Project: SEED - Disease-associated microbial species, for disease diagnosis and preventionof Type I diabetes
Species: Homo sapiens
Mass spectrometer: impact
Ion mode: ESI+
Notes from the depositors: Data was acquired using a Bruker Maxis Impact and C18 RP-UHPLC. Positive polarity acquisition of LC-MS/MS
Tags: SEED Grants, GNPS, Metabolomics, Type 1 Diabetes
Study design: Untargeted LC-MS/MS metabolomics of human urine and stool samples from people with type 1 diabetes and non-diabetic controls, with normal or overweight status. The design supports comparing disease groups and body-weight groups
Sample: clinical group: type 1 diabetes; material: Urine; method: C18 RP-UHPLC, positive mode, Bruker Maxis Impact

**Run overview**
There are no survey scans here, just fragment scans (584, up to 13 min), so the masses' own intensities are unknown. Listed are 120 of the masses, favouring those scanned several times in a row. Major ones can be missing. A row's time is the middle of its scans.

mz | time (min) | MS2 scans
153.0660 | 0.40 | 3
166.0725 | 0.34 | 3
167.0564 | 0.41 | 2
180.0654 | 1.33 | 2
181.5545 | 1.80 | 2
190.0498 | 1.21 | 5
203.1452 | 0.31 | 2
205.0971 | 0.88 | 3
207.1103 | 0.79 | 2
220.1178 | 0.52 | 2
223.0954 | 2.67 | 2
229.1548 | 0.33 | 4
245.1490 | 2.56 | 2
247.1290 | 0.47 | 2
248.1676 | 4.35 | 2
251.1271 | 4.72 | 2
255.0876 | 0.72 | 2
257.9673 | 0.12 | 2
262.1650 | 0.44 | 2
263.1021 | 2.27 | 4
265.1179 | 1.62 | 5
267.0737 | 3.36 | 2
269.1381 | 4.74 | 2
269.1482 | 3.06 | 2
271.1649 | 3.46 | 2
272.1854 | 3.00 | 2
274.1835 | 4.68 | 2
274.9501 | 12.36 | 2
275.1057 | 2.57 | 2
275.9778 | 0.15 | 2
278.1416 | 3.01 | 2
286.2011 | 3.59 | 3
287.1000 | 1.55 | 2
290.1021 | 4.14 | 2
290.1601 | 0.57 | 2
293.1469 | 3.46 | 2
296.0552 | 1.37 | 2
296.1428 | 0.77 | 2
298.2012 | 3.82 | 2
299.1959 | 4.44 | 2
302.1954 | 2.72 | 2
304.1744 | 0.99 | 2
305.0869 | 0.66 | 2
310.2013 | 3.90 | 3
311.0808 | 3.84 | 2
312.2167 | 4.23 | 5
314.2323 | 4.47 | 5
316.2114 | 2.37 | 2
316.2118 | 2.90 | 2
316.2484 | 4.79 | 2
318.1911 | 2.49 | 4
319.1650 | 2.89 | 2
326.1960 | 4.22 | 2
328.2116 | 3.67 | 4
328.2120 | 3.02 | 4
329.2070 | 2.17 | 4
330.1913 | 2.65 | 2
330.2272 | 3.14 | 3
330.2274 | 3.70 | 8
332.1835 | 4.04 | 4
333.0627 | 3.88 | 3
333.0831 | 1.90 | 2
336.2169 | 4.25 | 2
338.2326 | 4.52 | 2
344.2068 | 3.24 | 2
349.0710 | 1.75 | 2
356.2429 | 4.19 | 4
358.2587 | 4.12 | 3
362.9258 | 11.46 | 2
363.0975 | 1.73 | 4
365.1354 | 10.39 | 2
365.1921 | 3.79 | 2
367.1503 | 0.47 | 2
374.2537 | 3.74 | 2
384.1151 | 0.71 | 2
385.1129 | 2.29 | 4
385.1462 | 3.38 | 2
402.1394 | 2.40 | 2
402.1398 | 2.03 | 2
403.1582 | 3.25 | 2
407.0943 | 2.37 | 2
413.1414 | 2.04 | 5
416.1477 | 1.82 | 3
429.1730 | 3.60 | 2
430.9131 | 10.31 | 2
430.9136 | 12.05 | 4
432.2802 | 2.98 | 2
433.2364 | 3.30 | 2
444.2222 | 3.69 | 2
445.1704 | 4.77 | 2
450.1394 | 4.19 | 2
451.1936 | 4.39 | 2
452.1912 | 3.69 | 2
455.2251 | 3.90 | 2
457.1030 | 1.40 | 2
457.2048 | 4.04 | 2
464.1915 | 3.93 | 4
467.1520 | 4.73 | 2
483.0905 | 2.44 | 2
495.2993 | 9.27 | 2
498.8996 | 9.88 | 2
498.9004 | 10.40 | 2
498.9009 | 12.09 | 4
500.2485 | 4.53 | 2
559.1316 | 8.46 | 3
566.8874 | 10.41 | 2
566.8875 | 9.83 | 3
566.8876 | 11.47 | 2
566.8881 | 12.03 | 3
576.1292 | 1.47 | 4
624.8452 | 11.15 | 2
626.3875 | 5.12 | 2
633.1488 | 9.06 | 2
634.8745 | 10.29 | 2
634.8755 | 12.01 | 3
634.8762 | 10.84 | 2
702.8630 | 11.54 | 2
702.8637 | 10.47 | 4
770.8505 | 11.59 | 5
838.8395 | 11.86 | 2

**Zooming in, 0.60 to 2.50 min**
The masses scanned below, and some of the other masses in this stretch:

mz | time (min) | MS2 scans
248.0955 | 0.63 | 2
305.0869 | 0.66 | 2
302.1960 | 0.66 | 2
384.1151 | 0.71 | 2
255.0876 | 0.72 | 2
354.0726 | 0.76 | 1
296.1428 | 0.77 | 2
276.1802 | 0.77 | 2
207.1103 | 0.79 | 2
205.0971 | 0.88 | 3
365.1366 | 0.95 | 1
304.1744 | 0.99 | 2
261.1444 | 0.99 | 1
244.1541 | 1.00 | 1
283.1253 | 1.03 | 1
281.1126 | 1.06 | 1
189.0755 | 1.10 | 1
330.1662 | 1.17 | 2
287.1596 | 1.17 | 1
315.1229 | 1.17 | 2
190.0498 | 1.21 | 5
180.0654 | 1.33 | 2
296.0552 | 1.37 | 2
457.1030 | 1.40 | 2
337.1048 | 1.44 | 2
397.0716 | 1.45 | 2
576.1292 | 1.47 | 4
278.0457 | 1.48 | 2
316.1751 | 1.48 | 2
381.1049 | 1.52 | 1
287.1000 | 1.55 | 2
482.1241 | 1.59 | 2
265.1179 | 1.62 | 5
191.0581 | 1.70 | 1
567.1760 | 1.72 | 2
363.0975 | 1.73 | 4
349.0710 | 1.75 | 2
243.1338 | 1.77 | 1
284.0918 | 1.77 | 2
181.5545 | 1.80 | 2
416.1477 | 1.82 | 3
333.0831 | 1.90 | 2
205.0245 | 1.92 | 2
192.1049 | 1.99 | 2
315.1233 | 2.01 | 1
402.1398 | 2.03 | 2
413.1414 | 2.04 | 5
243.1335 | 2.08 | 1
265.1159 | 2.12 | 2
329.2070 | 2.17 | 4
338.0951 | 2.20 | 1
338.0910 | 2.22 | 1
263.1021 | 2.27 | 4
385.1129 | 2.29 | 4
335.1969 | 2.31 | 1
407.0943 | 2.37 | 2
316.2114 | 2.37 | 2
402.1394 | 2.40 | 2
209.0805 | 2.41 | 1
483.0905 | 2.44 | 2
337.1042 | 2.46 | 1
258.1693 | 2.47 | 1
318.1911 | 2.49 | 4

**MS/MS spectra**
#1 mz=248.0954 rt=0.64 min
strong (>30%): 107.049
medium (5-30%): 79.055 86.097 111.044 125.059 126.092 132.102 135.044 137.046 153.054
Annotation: Ion formula probably C10H18NO4S+. A better scan would help confirm this. (p = 0.75).
Peak formulas, by exact mass:
  153.054 = C8H9O3+
  135.044 = C8H7O2+
  125.059 = C7H9O2+
  111.044 = C6H7O2+
  107.049 = C7H7O+

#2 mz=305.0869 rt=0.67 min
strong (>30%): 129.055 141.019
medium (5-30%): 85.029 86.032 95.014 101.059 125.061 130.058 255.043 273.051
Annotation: Likely formula C12H16O9 ([M+H]+, ion C12H17O9+). (p = 0.81).
Peak formulas, by exact mass:
  141.019 = C6H5O4+
  129.055 = C6H9O3+
  125.061 = C7H9O2+
  101.059 = C5H9O2+
  85.029 = C4H5O2+

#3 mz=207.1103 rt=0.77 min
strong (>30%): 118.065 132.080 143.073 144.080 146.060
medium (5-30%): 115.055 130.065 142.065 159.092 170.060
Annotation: The ion is C9H16N2NaO2+. This ion alone may not settle the call.

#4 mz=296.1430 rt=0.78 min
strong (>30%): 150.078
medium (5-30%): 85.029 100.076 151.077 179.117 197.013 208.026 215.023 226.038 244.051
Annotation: By mass alone: 100.076 C5H10NO+, 85.029 C4H5O2+.

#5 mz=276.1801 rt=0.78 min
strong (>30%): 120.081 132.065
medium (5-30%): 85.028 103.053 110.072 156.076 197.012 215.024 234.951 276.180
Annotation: Tentatively the lipid CAR 6:0;O (C13H25NO5, [M+H]+). A better scan would help confirm this. (p = 0.52).
Peak formulas, by exact mass:
  276.180 = C13H26NO5+ precursor
  132.065 = C5H10NO3+
  120.081 = C8H10N+
  103.053 = C8H7+
  85.028 = C4H5O2+

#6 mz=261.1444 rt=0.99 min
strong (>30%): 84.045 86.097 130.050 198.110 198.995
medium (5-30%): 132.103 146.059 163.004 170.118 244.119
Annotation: [M+H]+ of C11H20N2O5; a weak lead is gamma-Glutamylleucine, CC(C)CC(NC(=O)CCC(N)C(=O)O)C(=O)O or something close to it. (p = 0.54). Class: Carboxylic acids and derivatives. A better scan would help confirm this.
Peak formulas, by exact mass:
  170.118 = C9H16NO2+
  146.059 = C9H8NO+
  132.103 = C6H14NO2+
  130.050 = C5H8NO3+
  84.045 = C4H6NO+
Possible structures for C11H20N2O5 [M+H]+ (probability):
  gamma-Glutamylleucine, CC(C)CC(NC(=O)CCC(N)C(=O)O)C(=O)O (31%)
  gamma-Glu-Ile, CCC(C)C(NC(=O)CCC(N)C(=O)O)C(=O)O (20%)
  Glu-Leu, CC(C)CC(NC(=O)C(N)CCC(=O)O)C(=O)O (6%)
  not listed (43%)

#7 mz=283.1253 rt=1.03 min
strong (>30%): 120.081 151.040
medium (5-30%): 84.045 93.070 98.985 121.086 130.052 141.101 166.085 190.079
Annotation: Comes out with scan 6, and together they fit one molecule, C11H20N2O5, as [M+H]+ there and [M+Na]+ here. Without that clue: Ion formula probably C17H19N2S+. A better scan would help confirm this. (p = 0.77).
Peak formulas, by exact mass:
  130.052 = C8H6N2+•
  120.081 = C8H10N+
  93.070 = C7H9+

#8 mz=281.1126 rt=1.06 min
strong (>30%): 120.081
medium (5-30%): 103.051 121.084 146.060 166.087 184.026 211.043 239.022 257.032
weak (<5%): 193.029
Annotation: Likely formula C13H16N2O5 ([M+H]+, ion C13H17N2O5+). A better scan would help confirm this. (p = 0.87).
Peak formulas, by exact mass:
  166.087 = C9H12NO2+
  146.060 = C9H8NO+
  120.081 = C8H10N+
  103.051 = C3H7N2O2+
Possible structures for C13H16N2O5 [M+H]+ (probability):
  H-phe-asp-oh, NC(Cc1ccccc1)C(=O)NC(CC(=O)O)C(=O)O (14%)
  Asp-Phe, NC(CC(=O)O)C(=O)NC(Cc1ccccc1)C(=O)O (7%)
  beta-aspartyl-phenylalanine, NC(CC(=O)NC(Cc1ccccc1)C(=O)O)C(=O)O (3%)
  not listed (76%)

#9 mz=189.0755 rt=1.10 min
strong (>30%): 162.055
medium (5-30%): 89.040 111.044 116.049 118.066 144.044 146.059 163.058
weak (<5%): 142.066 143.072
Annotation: The ion is C8H13O5+. This ion alone may not settle the call. Some main peaks are unassigned, so the spectrum may be mixed.

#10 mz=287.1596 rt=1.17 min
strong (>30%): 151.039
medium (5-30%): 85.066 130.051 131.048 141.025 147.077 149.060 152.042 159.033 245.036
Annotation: Ion formula probably C13H23N2O5+. This ion alone may not settle the call. (p = 0.64).
Peak formulas, by exact mass:
  151.039 = C8H7O3+
  149.060 = C9H9O2+
  147.077 = C5H11N2O3+
  85.066 = C5H9O+

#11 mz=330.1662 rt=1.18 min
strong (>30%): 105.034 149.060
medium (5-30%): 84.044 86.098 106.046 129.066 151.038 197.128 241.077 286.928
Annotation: Ranked ion formulas (unconfirmed): C14H24N3O6+, score 0.13. By mass alone: 129.066 C5H9N2O2+, 84.044 C4H6NO+.

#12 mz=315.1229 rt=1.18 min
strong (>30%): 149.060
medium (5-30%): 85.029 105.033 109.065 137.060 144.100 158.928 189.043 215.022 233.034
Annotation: Likely formula C18H18O5 ([M+H]+, ion C18H19O5+). (p = 0.76).
Peak formulas, by exact mass:
  149.060 = C9H9O2+
  137.060 = C8H9O2+
  109.065 = C7H9O+
  105.033 = C7H5O+
  85.029 = C4H5O2+
Possible structures for C18H18O5 [M+H]+ (probability):
  Diethylene glycol dibenzoate, O=C(OCCOCCOC(=O)c1ccccc1)c1ccccc1 (15%)
  not listed (85%)

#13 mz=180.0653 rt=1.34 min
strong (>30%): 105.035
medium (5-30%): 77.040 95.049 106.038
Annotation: The ion is C9H10NO3+. A better scan would help confirm this.

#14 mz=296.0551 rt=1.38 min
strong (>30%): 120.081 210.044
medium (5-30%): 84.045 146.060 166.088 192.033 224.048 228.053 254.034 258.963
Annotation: Probably not a sample metabolite as such: calcium adduct ion, CaC10H14N3O5+. (p = 0.51)

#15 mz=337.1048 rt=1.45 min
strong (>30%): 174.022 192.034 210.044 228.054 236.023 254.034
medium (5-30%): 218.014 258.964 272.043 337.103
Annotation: [M+Na]+ of C18H18O5; best candidate, uncertain: Diethylene glycol dibenzoate, O=C(OCCOCCOC(=O)c1ccccc1)c1ccccc1. This ion alone may not settle the call. (p = 0.64)

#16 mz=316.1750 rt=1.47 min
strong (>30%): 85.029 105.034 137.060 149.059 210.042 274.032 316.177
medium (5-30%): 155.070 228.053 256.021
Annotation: The ion is C15H26NO6+. A better scan would help confirm this.

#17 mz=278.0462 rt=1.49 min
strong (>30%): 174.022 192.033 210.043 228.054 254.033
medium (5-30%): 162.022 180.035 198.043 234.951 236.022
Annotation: No confident match or formula.

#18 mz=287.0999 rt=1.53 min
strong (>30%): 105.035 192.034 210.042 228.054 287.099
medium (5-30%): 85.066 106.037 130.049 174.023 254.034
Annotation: The ion is C13H16N2NaO4+. Some main peaks are unassigned, so the spectrum may be mixed.

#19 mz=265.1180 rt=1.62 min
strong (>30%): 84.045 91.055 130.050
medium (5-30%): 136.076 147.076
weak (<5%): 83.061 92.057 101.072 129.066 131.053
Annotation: Putatively Phenylacetylglutamine (C13H16N2O4, [M+H]+): NC(=O)CCC(NC(=O)Cc1ccccc1)C(=O)O. Compound class: Organic acids and derivatives > Carboxylic acids and derivatives.
Peak formulas, by exact mass:
  147.076 = C5H11N2O3+ (piece *NC(CCC(N)=O)C(=O)O)
  136.076 = C8H10NO+ (piece *NC(=O)Cc1ccccc1)
  130.050 = C5H8NO3+ (piece *C(CCC(N)=O)C(=O)O)
  129.066 = C5H9N2O2+
  101.072 = C4H9N2O+
  91.055 = C7H7+ benzyl/tropylium
  84.045 = C4H6NO+
  83.061 = C4H7N2+

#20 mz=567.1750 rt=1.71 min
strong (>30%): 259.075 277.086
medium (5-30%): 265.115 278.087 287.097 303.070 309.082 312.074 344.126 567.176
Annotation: Ranked ion formulas (unconfirmed): C24H31N4O10S+, score 0.08.

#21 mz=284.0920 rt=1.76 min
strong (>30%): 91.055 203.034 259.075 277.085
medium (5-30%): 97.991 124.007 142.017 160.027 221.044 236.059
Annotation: By mass alone: 91.055 C7H7+. Often a marker: 91.055 (benzyl or tropylium); isomers are possible.

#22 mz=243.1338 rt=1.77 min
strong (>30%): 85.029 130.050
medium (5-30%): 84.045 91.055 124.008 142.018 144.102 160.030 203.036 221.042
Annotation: Ion formula probably C11H19N2O4+. (p = 0.74). Class: Carboxylic acids and derivatives.
Peak formulas, by exact mass:
  144.102 = C7H14NO2+
  130.050 = C5H8NO3+
  91.055 = C7H7+
  85.029 = C4H5O2+
  84.045 = C4H6NO+
Possible structures for C11H18N2O4 [M+H]+ (probability):
  5-amino-2-(hex-2-enoylamino)-5-oxopentanoic acid, CCCC=CC(=O)NC(CCC(N)=O)C(=O)O (in silico) (11%)
  not listed (89%)

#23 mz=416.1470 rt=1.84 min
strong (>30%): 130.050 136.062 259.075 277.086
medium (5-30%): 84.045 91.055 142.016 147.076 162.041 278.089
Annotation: By mass alone: 162.041 C6H4N5O+, 147.076 C5H11N2O3+, 136.062 C5H6N5+, 130.050 C5H8NO3+, 91.055 C7H7+, 84.045 C4H6NO+. Often a marker: 136.062 (protonated adenine), 91.055 (benzyl or tropylium); isomers are possible.

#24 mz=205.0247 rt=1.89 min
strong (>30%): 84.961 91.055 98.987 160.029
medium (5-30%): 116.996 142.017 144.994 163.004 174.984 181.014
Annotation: Unassigned.

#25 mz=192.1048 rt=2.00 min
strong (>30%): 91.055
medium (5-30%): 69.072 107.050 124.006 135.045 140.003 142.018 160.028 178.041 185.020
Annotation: The ion is C8H18NO2S+. A better scan would help confirm this. (p = 0.90).
Peak formulas, by exact mass:
  91.055 = C7H7+

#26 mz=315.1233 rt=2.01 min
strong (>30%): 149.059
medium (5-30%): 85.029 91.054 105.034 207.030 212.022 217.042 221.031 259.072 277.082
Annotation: Ion formula probably C18H19O5+. (p = 0.55).
Peak formulas, by exact mass:
  207.030 = C10H7O5+
  149.059 = C9H9O2+
  105.034 = C7H5O+
  91.054 = C7H7+
  85.029 = C4H5O2+
Possible structures for C18H18O5 [M+H]+ (probability):
  Diethylene glycol dibenzoate, O=C(OCCOCCOC(=O)c1ccccc1)c1ccccc1 (23%)
  not listed (77%)

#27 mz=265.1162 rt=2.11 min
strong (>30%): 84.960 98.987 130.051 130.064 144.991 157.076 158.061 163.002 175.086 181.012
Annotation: By mass alone: 157.076 C10H9N2+.

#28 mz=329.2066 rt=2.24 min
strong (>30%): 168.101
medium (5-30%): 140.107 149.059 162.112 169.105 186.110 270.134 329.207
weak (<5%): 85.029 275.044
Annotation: Likely formula C16H28N2O5 ([M+H]+, ion C16H29N2O5+). (p = 0.77).
Peak formulas, by exact mass:
  329.207 = C16H29N2O5+ precursor
  270.134 = C13H20NO5+
  168.101 = C9H14NO2+
  162.112 = C7H16NO3+
  140.107 = C8H14NO+
  85.029 = C4H5O2+
Possible structures for C16H28N2O5 [M+H]+ (probability):
  C[N+](C)(C)CC(CC(=O)[O-])OC(=O)CCC(=O)N1CCCCC1 (in silico) (17%)
  not listed (83%)

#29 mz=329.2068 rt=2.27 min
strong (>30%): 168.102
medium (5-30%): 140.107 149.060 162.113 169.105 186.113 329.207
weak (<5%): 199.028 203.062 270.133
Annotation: Likely formula C16H28N2O5 ([M+H]+, ion C16H29N2O5+). (p = 0.77).
Peak formulas, by exact mass:
  329.207 = C16H29N2O5+ precursor
  186.113 = C9H16NO3+
  168.102 = C9H14NO2+
  162.113 = C7H16NO3+
  149.060 = C9H9O2+
  140.107 = C8H14NO+
Possible structures for C16H28N2O5 [M+H]+ (probability):
  C[N+](C)(C)CC(CC(=O)[O-])OC(=O)CCC(=O)N1CCCCC1 (in silico) (17%)
  not listed (83%)

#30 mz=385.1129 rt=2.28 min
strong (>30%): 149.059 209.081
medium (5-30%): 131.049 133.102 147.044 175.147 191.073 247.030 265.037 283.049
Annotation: Ion formula probably C17H21O10+. A better scan would help confirm this. (p = 0.79).
Peak formulas, by exact mass:
  209.081 = C11H13O4+
  175.147 = C13H19+
  149.059 = C9H9O2+
  147.044 = C9H7O2+
  133.102 = C10H13+
  131.049 = C9H7O+

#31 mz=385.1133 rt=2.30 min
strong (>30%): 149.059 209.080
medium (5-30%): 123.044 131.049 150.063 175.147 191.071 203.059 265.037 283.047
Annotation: Ion formula probably C17H21O10+. A better scan would help confirm this. (p = 0.79).
Peak formulas, by exact mass:
  209.080 = C11H13O4+
  191.071 = C11H11O3+
  149.059 = C9H9O2+
  131.049 = C9H7O+
  123.044 = C7H7O2+

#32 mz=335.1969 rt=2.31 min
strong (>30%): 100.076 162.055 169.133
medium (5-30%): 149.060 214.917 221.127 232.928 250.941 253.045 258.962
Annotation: Ion formula probably C18H27N2O4+. A better scan would help confirm this. (p = 0.81).
Peak formulas, by exact mass:
  169.133 = C9H17N2O+
  162.055 = C9H8NO2+
  149.060 = C9H9O2+
  100.076 = C5H10NO+

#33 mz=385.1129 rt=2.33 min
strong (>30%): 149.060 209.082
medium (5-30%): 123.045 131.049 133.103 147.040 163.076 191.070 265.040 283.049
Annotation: Ion formula probably C17H21O10+. A better scan would help confirm this. (p = 0.79).
Peak formulas, by exact mass:
  191.070 = C11H11O3+
  163.076 = C10H11O2+
  149.060 = C9H9O2+
  131.049 = C9H7O+
  123.045 = C7H7O2+

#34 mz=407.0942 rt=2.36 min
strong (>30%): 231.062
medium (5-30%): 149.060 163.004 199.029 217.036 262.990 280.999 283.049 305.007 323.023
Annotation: Ion formula probably C17H20NaO10+. A better scan would help confirm this.

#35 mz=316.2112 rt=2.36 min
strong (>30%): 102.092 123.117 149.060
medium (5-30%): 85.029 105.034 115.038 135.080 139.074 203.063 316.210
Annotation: Ion formula probably C16H30NO5+. (p = 0.54).
Peak formulas, by exact mass:
  316.210 = C16H30NO5+ precursor
  149.060 = C9H9O2+
  135.080 = C9H11O+
  123.117 = C9H15+
  115.038 = C5H7O3+
  105.034 = C7H5O+
  102.092 = C5H12NO+
  85.029 = C4H5O2+

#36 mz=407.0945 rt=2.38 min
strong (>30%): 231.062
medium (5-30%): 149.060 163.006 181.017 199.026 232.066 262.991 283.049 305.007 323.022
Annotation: Likely formula C17H20O10 ([M+Na]+, ion C17H20NaO10+). A better scan would help confirm this. (p = 0.74).
Peak formulas, by exact mass:
  231.062 = C11H12NaO4+
  149.060 = C9H9O2+

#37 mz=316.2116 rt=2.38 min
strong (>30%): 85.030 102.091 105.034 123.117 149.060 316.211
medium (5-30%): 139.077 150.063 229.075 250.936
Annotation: Tentatively the lipid CAR 9:1;O (C16H29NO5, [M+H]+). A better scan would help confirm this. (p = 0.64).
Peak formulas, by exact mass:
  316.211 = C16H30NO5+ precursor
  149.060 = C9H9O2+
  123.117 = C9H15+
  105.034 = C7H5O+
  102.091 = C5H12NO+

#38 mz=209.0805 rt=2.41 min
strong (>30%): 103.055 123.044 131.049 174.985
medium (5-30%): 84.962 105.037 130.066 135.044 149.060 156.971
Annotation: The ion is C11H13O4+. A better scan would help confirm this. (p = 0.97).
Peak formulas, by exact mass:
  149.060 = C9H9O2+
  135.044 = C8H7O2+
  131.049 = C9H7O+
  123.044 = C7H7O2+
  103.055 = C8H7+

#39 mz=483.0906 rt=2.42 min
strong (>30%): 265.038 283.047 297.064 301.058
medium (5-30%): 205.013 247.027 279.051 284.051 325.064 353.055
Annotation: Likely metal adduct ion. (p = 0.55)

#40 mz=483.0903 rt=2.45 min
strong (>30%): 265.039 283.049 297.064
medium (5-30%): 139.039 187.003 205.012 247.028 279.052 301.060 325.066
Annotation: Likely metal adduct ion. (p = 0.55)

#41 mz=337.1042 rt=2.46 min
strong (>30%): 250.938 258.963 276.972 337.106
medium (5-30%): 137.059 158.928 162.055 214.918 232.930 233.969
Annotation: Ion formula probably C18H18NaO5+. This ion alone may not settle the call. Some main peaks are unassigned, so the spectrum may be mixed.

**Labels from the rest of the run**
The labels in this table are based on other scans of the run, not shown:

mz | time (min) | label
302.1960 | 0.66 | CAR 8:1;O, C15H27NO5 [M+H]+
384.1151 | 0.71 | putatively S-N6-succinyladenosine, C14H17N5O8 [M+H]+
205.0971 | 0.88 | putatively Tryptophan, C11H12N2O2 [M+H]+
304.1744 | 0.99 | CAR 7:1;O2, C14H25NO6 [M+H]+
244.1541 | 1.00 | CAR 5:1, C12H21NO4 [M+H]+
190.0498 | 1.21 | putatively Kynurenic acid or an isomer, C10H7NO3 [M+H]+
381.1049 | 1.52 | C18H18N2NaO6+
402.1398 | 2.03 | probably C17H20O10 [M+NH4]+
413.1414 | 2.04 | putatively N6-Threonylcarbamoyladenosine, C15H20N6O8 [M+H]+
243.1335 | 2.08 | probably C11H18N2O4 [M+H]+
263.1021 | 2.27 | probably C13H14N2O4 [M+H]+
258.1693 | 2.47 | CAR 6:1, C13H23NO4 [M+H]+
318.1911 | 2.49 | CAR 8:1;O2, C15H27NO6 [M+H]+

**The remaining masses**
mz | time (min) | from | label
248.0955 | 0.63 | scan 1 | tentatively C10H18NO4S+
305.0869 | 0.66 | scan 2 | probably C12H16O9 [M+H]+
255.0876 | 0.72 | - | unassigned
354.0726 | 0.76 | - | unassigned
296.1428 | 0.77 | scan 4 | unassigned
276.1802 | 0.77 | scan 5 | tentatively CAR 6:0;O, C13H25NO5 [M+H]+
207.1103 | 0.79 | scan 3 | probably C9H16N2NaO2+
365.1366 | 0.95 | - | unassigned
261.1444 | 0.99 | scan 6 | tentatively gamma-Glutamylleucine or an isomer, C11H20N2O5 [M+H]+
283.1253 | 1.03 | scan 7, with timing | tentatively C17H19N2S+, though it may just be [M+Na]+ of the molecule that gives 261.1444 (tentatively gamma-Glutamylleucine or an isomer)
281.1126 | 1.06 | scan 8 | probably C13H16N2O5 [M+H]+
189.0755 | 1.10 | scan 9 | probably C8H13O5+ (the spectrum may be mixed)
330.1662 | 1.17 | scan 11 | unassigned
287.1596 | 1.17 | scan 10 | tentatively C13H23N2O5+
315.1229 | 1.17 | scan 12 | probably C18H18O5 [M+H]+
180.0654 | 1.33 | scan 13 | probably C9H10NO3+
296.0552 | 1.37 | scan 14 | probably a calcium adduct ion
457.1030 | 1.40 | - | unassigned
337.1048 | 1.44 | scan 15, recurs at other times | tentatively Diethylene glycol dibenzoate, C18H18O5 [M+Na]+, usually a lab contaminant (perhaps background, or a peak's tail)
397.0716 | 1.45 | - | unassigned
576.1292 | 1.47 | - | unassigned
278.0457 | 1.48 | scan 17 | unassigned
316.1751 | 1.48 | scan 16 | probably C15H26NO6+
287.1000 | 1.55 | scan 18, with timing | probably [M+Na]+ of the molecule that gives 265.1179 (putatively Phenylacetylglutamine)
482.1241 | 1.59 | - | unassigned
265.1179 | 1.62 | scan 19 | putatively Phenylacetylglutamine, C13H16N2O4 [M+H]+
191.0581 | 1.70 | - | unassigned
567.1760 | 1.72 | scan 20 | unassigned
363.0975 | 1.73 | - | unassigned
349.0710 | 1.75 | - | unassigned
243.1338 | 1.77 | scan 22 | tentatively C11H19N2O4+
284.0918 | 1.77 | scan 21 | unassigned
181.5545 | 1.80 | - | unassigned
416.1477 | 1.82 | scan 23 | unassigned
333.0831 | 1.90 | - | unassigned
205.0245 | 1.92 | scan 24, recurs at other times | unassigned (perhaps background, or a peak's tail)
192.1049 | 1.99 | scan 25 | probably C8H18NO2S+
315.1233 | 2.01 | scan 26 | tentatively C18H19O5+
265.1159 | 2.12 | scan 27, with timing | probably [M+Na]+ of the molecule that gives 243.1335 (C11H18N2O4)
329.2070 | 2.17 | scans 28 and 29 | probably C16H28N2O5 [M+H]+
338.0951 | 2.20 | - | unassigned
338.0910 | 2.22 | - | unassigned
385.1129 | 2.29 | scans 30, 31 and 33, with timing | probably [M+H]+ of the molecule that gives 407.0943 (C17H20O10)
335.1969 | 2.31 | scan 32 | tentatively C18H27N2O4+
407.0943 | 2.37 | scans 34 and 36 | probably C17H20O10 [M+Na]+
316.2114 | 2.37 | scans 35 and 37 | tentatively CAR 9:1;O, C16H29NO5 [M+H]+
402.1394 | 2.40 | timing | probably [M+NH4]+ of the molecule that gives 407.0943 (C17H20O10)
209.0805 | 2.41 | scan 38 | probably C11H13O4+
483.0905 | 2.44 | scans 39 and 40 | probably a metal adduct ion
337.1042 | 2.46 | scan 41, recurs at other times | tentatively C18H18NaO5+ (the spectrum may be mixed) (perhaps background, or a peak's tail)

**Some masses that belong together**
- At 1.62 min, 2 masses probably come from one molecule, putatively Phenylacetylglutamine (C13H16N2O4): 265.1179 [M+H]+ and 287.1000 [M+Na]+.
- At 2.08 min, 2 masses probably come from one molecule, C11H18N2O4: 243.1335 [M+H]+ and 265.1159 [M+Na]+.
- At 2.37 min, 3 masses probably come from one molecule, C17H20O10: 407.0943 [M+Na]+, 385.1129 [M+H]+ and 402.1394 [M+NH4]+.